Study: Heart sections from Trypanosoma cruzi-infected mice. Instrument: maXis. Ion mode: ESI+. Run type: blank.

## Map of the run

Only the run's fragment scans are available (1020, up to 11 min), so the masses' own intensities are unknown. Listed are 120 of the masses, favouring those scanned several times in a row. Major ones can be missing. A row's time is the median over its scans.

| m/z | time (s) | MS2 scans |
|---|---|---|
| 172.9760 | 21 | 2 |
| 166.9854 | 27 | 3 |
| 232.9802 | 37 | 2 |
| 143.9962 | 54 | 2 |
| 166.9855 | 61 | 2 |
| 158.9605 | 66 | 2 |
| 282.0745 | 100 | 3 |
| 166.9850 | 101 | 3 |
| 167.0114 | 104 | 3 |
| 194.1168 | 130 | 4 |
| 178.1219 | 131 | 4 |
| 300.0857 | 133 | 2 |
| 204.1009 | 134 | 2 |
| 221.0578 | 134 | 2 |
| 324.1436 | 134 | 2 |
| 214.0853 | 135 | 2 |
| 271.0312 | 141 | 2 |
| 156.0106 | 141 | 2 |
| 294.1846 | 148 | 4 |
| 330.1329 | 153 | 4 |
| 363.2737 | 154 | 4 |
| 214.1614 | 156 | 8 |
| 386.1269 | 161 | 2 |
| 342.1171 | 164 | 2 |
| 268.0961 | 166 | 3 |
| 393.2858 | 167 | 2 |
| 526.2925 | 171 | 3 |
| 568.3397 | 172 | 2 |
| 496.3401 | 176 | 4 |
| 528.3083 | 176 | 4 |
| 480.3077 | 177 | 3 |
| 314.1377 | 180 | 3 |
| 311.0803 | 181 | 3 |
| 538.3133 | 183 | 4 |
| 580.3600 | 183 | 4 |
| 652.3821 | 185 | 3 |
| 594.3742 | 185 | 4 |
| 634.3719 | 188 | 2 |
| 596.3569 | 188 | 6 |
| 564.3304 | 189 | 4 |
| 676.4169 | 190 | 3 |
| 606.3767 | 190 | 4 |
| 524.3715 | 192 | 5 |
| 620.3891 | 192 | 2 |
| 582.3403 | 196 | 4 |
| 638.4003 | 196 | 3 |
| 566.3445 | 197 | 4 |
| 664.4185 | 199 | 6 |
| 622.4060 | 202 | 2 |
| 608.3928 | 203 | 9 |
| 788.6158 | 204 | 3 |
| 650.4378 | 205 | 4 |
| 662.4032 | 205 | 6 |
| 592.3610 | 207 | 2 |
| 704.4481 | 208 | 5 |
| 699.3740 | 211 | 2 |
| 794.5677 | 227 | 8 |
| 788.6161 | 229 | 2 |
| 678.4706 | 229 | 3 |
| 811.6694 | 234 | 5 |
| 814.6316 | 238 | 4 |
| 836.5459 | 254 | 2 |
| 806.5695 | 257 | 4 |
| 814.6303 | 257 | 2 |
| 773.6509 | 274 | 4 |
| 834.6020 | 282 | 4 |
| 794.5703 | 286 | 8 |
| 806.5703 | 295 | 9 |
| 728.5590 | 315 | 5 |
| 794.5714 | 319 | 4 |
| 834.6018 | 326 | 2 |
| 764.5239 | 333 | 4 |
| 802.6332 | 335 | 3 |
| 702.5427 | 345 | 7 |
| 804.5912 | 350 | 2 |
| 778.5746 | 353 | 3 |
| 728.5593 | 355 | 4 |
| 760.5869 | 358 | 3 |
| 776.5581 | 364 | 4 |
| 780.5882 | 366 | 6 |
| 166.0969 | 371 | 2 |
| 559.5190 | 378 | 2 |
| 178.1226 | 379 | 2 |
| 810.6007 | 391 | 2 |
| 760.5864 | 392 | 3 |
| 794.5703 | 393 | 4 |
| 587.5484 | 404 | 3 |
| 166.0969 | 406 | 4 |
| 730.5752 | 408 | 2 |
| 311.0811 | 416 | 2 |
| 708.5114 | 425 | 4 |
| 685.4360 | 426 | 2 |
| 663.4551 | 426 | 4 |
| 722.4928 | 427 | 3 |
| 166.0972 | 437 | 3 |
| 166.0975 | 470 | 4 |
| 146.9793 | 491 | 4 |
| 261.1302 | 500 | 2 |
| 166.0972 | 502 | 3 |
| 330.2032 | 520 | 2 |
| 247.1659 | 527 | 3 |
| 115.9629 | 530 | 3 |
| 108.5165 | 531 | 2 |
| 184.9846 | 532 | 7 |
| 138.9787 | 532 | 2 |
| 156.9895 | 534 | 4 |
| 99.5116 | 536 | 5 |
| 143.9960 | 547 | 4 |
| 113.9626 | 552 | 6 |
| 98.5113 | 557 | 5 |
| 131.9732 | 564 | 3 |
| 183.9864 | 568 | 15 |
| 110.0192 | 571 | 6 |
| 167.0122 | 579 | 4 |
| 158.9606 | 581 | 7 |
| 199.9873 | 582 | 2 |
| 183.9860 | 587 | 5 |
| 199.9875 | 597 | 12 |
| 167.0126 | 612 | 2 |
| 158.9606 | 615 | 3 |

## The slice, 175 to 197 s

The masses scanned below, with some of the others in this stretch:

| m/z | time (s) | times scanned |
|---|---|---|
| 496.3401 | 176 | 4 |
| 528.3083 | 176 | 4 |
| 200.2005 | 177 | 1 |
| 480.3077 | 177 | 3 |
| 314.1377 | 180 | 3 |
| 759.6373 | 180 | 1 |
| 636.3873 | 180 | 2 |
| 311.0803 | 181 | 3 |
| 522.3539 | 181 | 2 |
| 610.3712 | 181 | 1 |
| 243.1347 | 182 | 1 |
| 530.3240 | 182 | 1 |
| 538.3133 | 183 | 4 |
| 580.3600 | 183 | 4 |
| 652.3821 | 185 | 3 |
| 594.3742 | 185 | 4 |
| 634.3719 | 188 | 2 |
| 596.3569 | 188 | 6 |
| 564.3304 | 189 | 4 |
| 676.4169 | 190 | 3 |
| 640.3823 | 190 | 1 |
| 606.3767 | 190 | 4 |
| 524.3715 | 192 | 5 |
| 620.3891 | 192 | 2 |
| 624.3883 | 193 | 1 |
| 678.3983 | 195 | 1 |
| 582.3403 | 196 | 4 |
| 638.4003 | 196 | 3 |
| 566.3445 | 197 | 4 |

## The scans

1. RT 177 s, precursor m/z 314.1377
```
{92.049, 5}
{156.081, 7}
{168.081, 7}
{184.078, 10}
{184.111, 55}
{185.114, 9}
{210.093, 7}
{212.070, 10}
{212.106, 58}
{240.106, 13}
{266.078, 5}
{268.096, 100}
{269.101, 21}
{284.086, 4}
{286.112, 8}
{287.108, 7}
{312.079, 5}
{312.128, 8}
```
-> Ion formula C18H20NO4+; adduct and structure open. A better scan would help confirm this.

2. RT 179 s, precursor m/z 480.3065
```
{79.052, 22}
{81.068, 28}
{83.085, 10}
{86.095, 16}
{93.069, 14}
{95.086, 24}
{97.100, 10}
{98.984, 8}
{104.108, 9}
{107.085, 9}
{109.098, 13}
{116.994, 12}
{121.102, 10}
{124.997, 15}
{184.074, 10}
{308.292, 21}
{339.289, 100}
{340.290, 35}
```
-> Ion formula C23H47NO7P+; adduct and structure open.

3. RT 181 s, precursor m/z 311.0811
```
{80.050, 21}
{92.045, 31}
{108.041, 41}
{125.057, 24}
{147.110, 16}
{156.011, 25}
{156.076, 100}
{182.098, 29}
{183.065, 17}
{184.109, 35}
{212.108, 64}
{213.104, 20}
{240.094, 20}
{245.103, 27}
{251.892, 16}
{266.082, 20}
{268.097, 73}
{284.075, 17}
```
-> Tentatively Sulfadimethoxine, COc1cc(NS(=O)(=O)c2ccc(N)cc2)nc(OC)n1 (C12H14N4O4S, [M+H]+).

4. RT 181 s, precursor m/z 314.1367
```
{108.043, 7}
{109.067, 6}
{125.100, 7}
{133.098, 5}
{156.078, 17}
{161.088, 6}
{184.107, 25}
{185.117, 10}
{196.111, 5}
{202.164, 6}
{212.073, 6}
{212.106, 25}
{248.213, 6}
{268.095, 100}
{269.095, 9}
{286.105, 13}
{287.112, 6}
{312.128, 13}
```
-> Likely Coumarin 314, CCOC(=O)c1cc2cc3c4c(c2oc1=O)CCCN4CCC3 (C18H19NO4, [M+H]+). Likely class: Coumarins and derivatives.
Fragment ions:
m/z 108.043 C6H6NO+
m/z 196.111 C14H14N+
m/z 212.106 C14H14NO+
m/z 268.095 C16H14NO3+ (loss of C2H6O)
m/z 286.105 C16H16NO4+ (loss of C2H4)
Ranked candidates for C18H19NO4 [M+H]+:
Coumarin 314, CCOC(=O)c1cc2cc3c4c(c2oc1=O)CCCN4CCC3 0.89
something else 0.11

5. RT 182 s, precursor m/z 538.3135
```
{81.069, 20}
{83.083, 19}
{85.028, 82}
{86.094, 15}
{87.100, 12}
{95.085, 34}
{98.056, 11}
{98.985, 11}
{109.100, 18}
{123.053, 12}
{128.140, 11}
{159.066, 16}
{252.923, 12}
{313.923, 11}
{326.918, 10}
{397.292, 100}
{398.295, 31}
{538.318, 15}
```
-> Likely the lipid PE 20:1;O (C25H48NO9P, [M+H]+).
Fragment ions:
m/z 81.069 C6H9+
m/z 85.028 C4H5O2+
m/z 95.085 C7H11+
m/z 109.100 C8H13+
m/z 159.066 C10H9NO+•
m/z 397.292 C23H41O5+

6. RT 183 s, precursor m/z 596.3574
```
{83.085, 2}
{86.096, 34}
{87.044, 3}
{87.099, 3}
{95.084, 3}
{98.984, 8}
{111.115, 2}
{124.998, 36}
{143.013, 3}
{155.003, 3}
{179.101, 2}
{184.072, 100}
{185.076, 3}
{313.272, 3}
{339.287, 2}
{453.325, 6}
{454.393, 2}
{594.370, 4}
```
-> Likely the lipid PC 20:1;O2 (C28H54NO10P, [M+H]+).
Fragment ions:
m/z 86.096 C5H12N+
m/z 98.984 H4O4P+

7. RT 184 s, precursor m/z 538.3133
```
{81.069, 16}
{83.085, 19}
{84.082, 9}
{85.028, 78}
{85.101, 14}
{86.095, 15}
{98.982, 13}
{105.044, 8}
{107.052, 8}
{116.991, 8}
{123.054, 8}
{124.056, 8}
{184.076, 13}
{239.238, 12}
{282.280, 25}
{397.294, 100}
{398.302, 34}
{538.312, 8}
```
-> Best ion formula, uncertain: C25H49NO9P+.
Fragment ions:
m/z 81.069 C6H9+
m/z 83.085 C6H11+
m/z 85.028 C4H5O2+
m/z 85.101 C6H13+
m/z 86.095 C5H12N+
m/z 397.294 C23H41O5+
m/z 398.302 C19H45NO5P+
m/z 538.312 precursor

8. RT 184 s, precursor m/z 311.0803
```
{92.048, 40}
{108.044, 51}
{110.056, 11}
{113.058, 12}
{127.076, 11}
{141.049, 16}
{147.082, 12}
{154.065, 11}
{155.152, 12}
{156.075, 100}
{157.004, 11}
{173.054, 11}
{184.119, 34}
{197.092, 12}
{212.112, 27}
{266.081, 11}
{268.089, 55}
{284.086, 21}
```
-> Tentatively Sulfadimethoxine, COc1cc(NS(=O)(=O)c2ccc(N)cc2)nc(OC)n1 (C12H14N4O4S, [M+H]+).

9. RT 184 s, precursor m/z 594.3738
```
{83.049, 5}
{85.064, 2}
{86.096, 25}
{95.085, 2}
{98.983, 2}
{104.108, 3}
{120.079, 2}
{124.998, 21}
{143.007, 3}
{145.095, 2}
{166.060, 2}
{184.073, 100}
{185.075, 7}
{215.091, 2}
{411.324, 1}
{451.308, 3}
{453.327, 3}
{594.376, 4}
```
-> Likely the lipid PC 21:1;O (C29H57NO9P, [M]+).
Fragment ions:
m/z 83.049 C5H7O+
m/z 86.096 C5H12N+
m/z 594.376 precursor

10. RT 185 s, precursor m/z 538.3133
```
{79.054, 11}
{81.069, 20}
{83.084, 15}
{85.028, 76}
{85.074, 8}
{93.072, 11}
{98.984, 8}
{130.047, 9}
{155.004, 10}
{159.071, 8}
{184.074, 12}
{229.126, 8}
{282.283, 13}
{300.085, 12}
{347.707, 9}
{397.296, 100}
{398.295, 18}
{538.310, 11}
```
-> Best ion formula, uncertain: C25H49NO9P+.

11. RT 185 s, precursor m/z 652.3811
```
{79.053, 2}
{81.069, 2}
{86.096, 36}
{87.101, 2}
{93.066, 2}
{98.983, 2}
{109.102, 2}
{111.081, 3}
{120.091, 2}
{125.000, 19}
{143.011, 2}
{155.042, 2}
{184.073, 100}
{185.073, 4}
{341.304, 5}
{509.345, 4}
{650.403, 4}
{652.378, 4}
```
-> Best ion formula, uncertain: C31H59NO11P+.
Fragment ions:
m/z 86.096 C5H12N+
m/z 341.304 C21H41O3+
m/z 652.378 precursor

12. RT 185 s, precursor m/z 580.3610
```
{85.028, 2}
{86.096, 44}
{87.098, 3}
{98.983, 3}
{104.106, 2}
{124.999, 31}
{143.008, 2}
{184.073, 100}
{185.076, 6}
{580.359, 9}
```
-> Ion C28H55NO9P+, likely [M+H]+ of C28H54NO9P; structure open.
Fragment ions:
m/z 86.096 C5H12N+
m/z 580.359 precursor

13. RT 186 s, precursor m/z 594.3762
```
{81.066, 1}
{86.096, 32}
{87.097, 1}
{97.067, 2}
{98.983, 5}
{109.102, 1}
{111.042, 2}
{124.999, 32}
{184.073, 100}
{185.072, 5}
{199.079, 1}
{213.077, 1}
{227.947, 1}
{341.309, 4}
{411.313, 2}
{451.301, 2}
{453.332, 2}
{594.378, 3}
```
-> Likely the lipid PC 21:1;O (C29H57NO9P, [M]+).
Fragment ions:
m/z 86.096 C5H12N+
m/z 98.983 H4O4P+
m/z 594.378 precursor

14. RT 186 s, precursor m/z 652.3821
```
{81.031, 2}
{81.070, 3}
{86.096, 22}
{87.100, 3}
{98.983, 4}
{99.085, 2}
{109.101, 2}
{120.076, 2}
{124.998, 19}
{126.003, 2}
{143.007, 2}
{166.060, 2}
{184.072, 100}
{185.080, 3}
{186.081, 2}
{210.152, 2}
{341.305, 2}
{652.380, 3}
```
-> Best ion formula, uncertain: C31H59NO11P+.
Fragment ions:
m/z 86.096 C5H12N+
m/z 652.380 precursor

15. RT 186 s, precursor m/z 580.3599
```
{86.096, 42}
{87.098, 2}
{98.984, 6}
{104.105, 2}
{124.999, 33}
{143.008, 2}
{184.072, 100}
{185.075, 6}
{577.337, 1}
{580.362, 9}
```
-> Ion C28H55NO9P+, likely [M+H]+ of C28H54NO9P; structure open. Likely class: Glycerophospholipids.
Fragment ions:
m/z 86.096 C5H12N+
m/z 98.984 H4O4P+
m/z 580.362 precursor

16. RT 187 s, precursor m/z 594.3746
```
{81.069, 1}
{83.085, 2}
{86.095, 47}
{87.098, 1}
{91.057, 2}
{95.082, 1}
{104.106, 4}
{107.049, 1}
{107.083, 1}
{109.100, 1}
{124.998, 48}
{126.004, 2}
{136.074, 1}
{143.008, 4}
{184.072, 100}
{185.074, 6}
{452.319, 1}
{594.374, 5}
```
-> Likely the lipid PC 21:1;O (C29H57NO9P, [M]+).
Fragment ions:
m/z 86.095 C5H12N+
m/z 104.106 C5H14NO+
m/z 594.374 precursor

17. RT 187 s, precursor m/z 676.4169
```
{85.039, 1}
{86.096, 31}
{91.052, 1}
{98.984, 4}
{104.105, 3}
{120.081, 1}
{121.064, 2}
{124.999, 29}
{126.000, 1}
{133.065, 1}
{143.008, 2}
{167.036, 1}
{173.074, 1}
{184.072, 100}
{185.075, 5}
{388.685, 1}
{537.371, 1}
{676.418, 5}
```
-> A weak lead: PC 26:3;O2, C34H62NO10P, [M+H]+.
Fragment ions:
m/z 86.096 C5H12N+
m/z 676.418 precursor

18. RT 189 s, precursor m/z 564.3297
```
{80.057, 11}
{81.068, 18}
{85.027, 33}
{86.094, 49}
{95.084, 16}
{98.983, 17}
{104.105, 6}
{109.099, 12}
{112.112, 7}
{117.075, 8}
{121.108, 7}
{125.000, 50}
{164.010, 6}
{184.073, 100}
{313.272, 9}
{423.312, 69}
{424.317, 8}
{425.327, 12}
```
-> Best ion formula, uncertain: C27H51NO9P+. A better scan would help confirm this.
Fragment ions:
m/z 85.027 C4H5O2+
m/z 98.983 H4O4P+
m/z 112.112 C7H14N+
m/z 164.010 C4H7NO4P+
m/z 313.272 C19H37O3+

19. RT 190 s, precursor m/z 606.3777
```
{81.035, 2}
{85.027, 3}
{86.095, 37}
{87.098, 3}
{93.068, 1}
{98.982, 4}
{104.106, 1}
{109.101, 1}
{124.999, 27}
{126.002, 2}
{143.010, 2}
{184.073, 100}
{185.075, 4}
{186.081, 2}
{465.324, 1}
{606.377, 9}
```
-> A weak lead: PC 22:2;O, C30H56NO9P, [M+H]+.
Fragment ions:
m/z 86.095 C5H12N+
m/z 606.377 precursor

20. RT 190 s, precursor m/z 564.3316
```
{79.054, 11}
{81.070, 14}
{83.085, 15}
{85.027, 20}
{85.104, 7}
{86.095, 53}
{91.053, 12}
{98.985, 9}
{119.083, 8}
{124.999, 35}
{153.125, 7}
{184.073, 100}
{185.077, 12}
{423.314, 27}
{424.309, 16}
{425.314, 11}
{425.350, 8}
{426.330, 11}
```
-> Best ion formula, uncertain: C27H51NO9P+.
Fragment ions:
m/z 79.054 C6H7+
m/z 83.085 C6H11+
m/z 86.095 C5H12N+
m/z 91.053 C7H7+
m/z 424.309 C25H45O3P+•
m/z 425.314 C25H46O3P+

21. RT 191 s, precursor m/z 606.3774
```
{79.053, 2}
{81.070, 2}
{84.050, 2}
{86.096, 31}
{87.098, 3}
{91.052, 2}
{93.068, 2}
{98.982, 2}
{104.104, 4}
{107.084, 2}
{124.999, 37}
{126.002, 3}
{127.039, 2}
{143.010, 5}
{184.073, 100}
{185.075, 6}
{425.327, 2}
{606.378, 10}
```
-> A weak lead: PC 22:2;O, C30H56NO9P, [M+H]+.
Fragment ions:
m/z 86.096 C5H12N+
m/z 143.010 C2H8O5P+
m/z 606.378 precursor

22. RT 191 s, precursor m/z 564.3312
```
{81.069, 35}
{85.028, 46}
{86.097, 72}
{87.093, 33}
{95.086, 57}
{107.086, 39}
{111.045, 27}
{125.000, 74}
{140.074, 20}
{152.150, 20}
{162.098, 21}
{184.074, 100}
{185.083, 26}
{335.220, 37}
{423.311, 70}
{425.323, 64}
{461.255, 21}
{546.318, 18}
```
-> Best ion formula, uncertain: C27H51NO9P+. Likely class: Glycerophospholipids. A better scan would help confirm this.
Fragment ions:
m/z 81.069 C6H9+
m/z 85.028 C4H5O2+
m/z 86.097 C5H12N+
m/z 107.086 C8H11+
m/z 185.083 C12H11NO+•
m/z 335.220 C20H31O4+
m/z 425.323 C25H45O5+
m/z 546.318 C27H49NO8P+ (loss of H2O)

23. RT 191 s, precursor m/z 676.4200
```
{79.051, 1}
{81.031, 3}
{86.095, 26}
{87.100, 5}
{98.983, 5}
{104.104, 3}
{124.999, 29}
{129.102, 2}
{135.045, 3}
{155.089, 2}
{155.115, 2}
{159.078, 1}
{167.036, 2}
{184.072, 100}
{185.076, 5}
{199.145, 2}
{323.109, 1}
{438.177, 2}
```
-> A weak lead: PC 26:3;O2, C34H62NO10P, [M+H]+. A better scan would help confirm this.
Fragment ions:
m/z 86.095 C5H12N+
m/z 98.983 H4O4P+

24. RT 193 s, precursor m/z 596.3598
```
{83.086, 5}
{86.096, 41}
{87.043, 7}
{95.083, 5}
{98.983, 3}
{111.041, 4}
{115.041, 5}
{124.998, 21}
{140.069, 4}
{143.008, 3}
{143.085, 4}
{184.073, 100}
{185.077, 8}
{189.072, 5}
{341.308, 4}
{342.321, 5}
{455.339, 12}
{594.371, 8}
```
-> Neutral losses: C2H8NO4P to 455.339. Small ions: 87.043 C4H7O2+, 86.096 C5H12N+.

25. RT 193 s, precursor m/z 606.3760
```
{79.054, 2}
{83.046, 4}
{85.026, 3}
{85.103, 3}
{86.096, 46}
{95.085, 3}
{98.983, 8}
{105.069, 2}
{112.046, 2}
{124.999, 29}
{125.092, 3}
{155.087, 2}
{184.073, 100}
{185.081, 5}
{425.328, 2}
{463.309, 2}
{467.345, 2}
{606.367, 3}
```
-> A weak lead: PC 22:2;O, C30H56NO9P, [M+H]+.
Fragment ions:
m/z 86.096 C5H12N+
m/z 98.983 H4O4P+
m/z 606.367 precursor

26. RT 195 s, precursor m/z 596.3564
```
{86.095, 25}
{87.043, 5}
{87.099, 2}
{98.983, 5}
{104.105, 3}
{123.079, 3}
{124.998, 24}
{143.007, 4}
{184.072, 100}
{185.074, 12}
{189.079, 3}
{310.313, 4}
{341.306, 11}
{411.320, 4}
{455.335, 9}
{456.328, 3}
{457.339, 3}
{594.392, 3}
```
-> Best ion formula, uncertain: C28H55NO10P+. Likely class: Glycerophospholipids.
Fragment ions:
m/z 86.095 C5H12N+
m/z 87.043 C4H7O2+
m/z 98.983 H4O4P+
m/z 455.335 C26H47O6+

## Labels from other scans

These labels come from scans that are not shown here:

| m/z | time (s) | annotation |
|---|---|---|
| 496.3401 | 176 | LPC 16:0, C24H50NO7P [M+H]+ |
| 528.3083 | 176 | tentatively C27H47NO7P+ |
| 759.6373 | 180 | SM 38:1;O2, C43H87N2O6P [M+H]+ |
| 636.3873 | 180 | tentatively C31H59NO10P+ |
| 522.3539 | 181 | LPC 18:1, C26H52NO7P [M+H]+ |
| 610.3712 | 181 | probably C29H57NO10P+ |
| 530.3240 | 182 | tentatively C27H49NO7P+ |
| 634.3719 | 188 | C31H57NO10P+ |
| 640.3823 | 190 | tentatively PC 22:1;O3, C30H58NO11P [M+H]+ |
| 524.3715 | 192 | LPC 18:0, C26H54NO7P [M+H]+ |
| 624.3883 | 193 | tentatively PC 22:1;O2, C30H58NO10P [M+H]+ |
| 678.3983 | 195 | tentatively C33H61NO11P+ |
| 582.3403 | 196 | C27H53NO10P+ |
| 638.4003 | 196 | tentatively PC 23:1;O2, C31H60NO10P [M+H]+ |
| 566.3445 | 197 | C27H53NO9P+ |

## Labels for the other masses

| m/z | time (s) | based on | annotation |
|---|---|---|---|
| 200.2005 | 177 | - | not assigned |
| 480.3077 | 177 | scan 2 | probably C23H47NO7P+ |
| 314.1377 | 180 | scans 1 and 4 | likely Coumarin 314, C18H19NO4 [M+H]+, usually a lab contaminant |
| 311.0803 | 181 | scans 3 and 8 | tentatively Sulfadimethoxine, C12H14N4O4S [M+H]+, often an added standard |
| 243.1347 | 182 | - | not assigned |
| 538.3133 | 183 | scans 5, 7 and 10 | likely PE 20:1;O, C25H48NO9P [M+H]+ |
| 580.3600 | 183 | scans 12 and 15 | probably C28H54NO9P [M+H]+ |
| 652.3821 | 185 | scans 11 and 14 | tentatively C31H59NO11P+ |
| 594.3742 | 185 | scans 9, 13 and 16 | likely PC 21:1;O, C29H57NO9P [M]+ |
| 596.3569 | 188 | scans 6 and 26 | likely PC 20:1;O2, C28H54NO10P [M+H]+ |
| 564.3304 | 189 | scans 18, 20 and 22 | tentatively C27H51NO9P+ |
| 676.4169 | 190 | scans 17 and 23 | tentatively PC 26:3;O2, C34H62NO10P [M+H]+ |
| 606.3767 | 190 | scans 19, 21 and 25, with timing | tentatively PC 22:2;O, C30H56NO9P [M+H]+, though it may just be [M+H-H2O]+ of the molecule that gives 624.3883 (tentatively PC 22:1;O2) |
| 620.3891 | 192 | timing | probably [M+H-H2O]+ of the molecule that gives 638.4003 (tentatively PC 23:1;O2) |

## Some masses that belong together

- At 196 s, 2 masses probably come from one molecule, tentatively PC 23:1;O2 (C31H60NO10P): 638.4003 [M+H]+ and 620.3891 [M+H-H2O]+.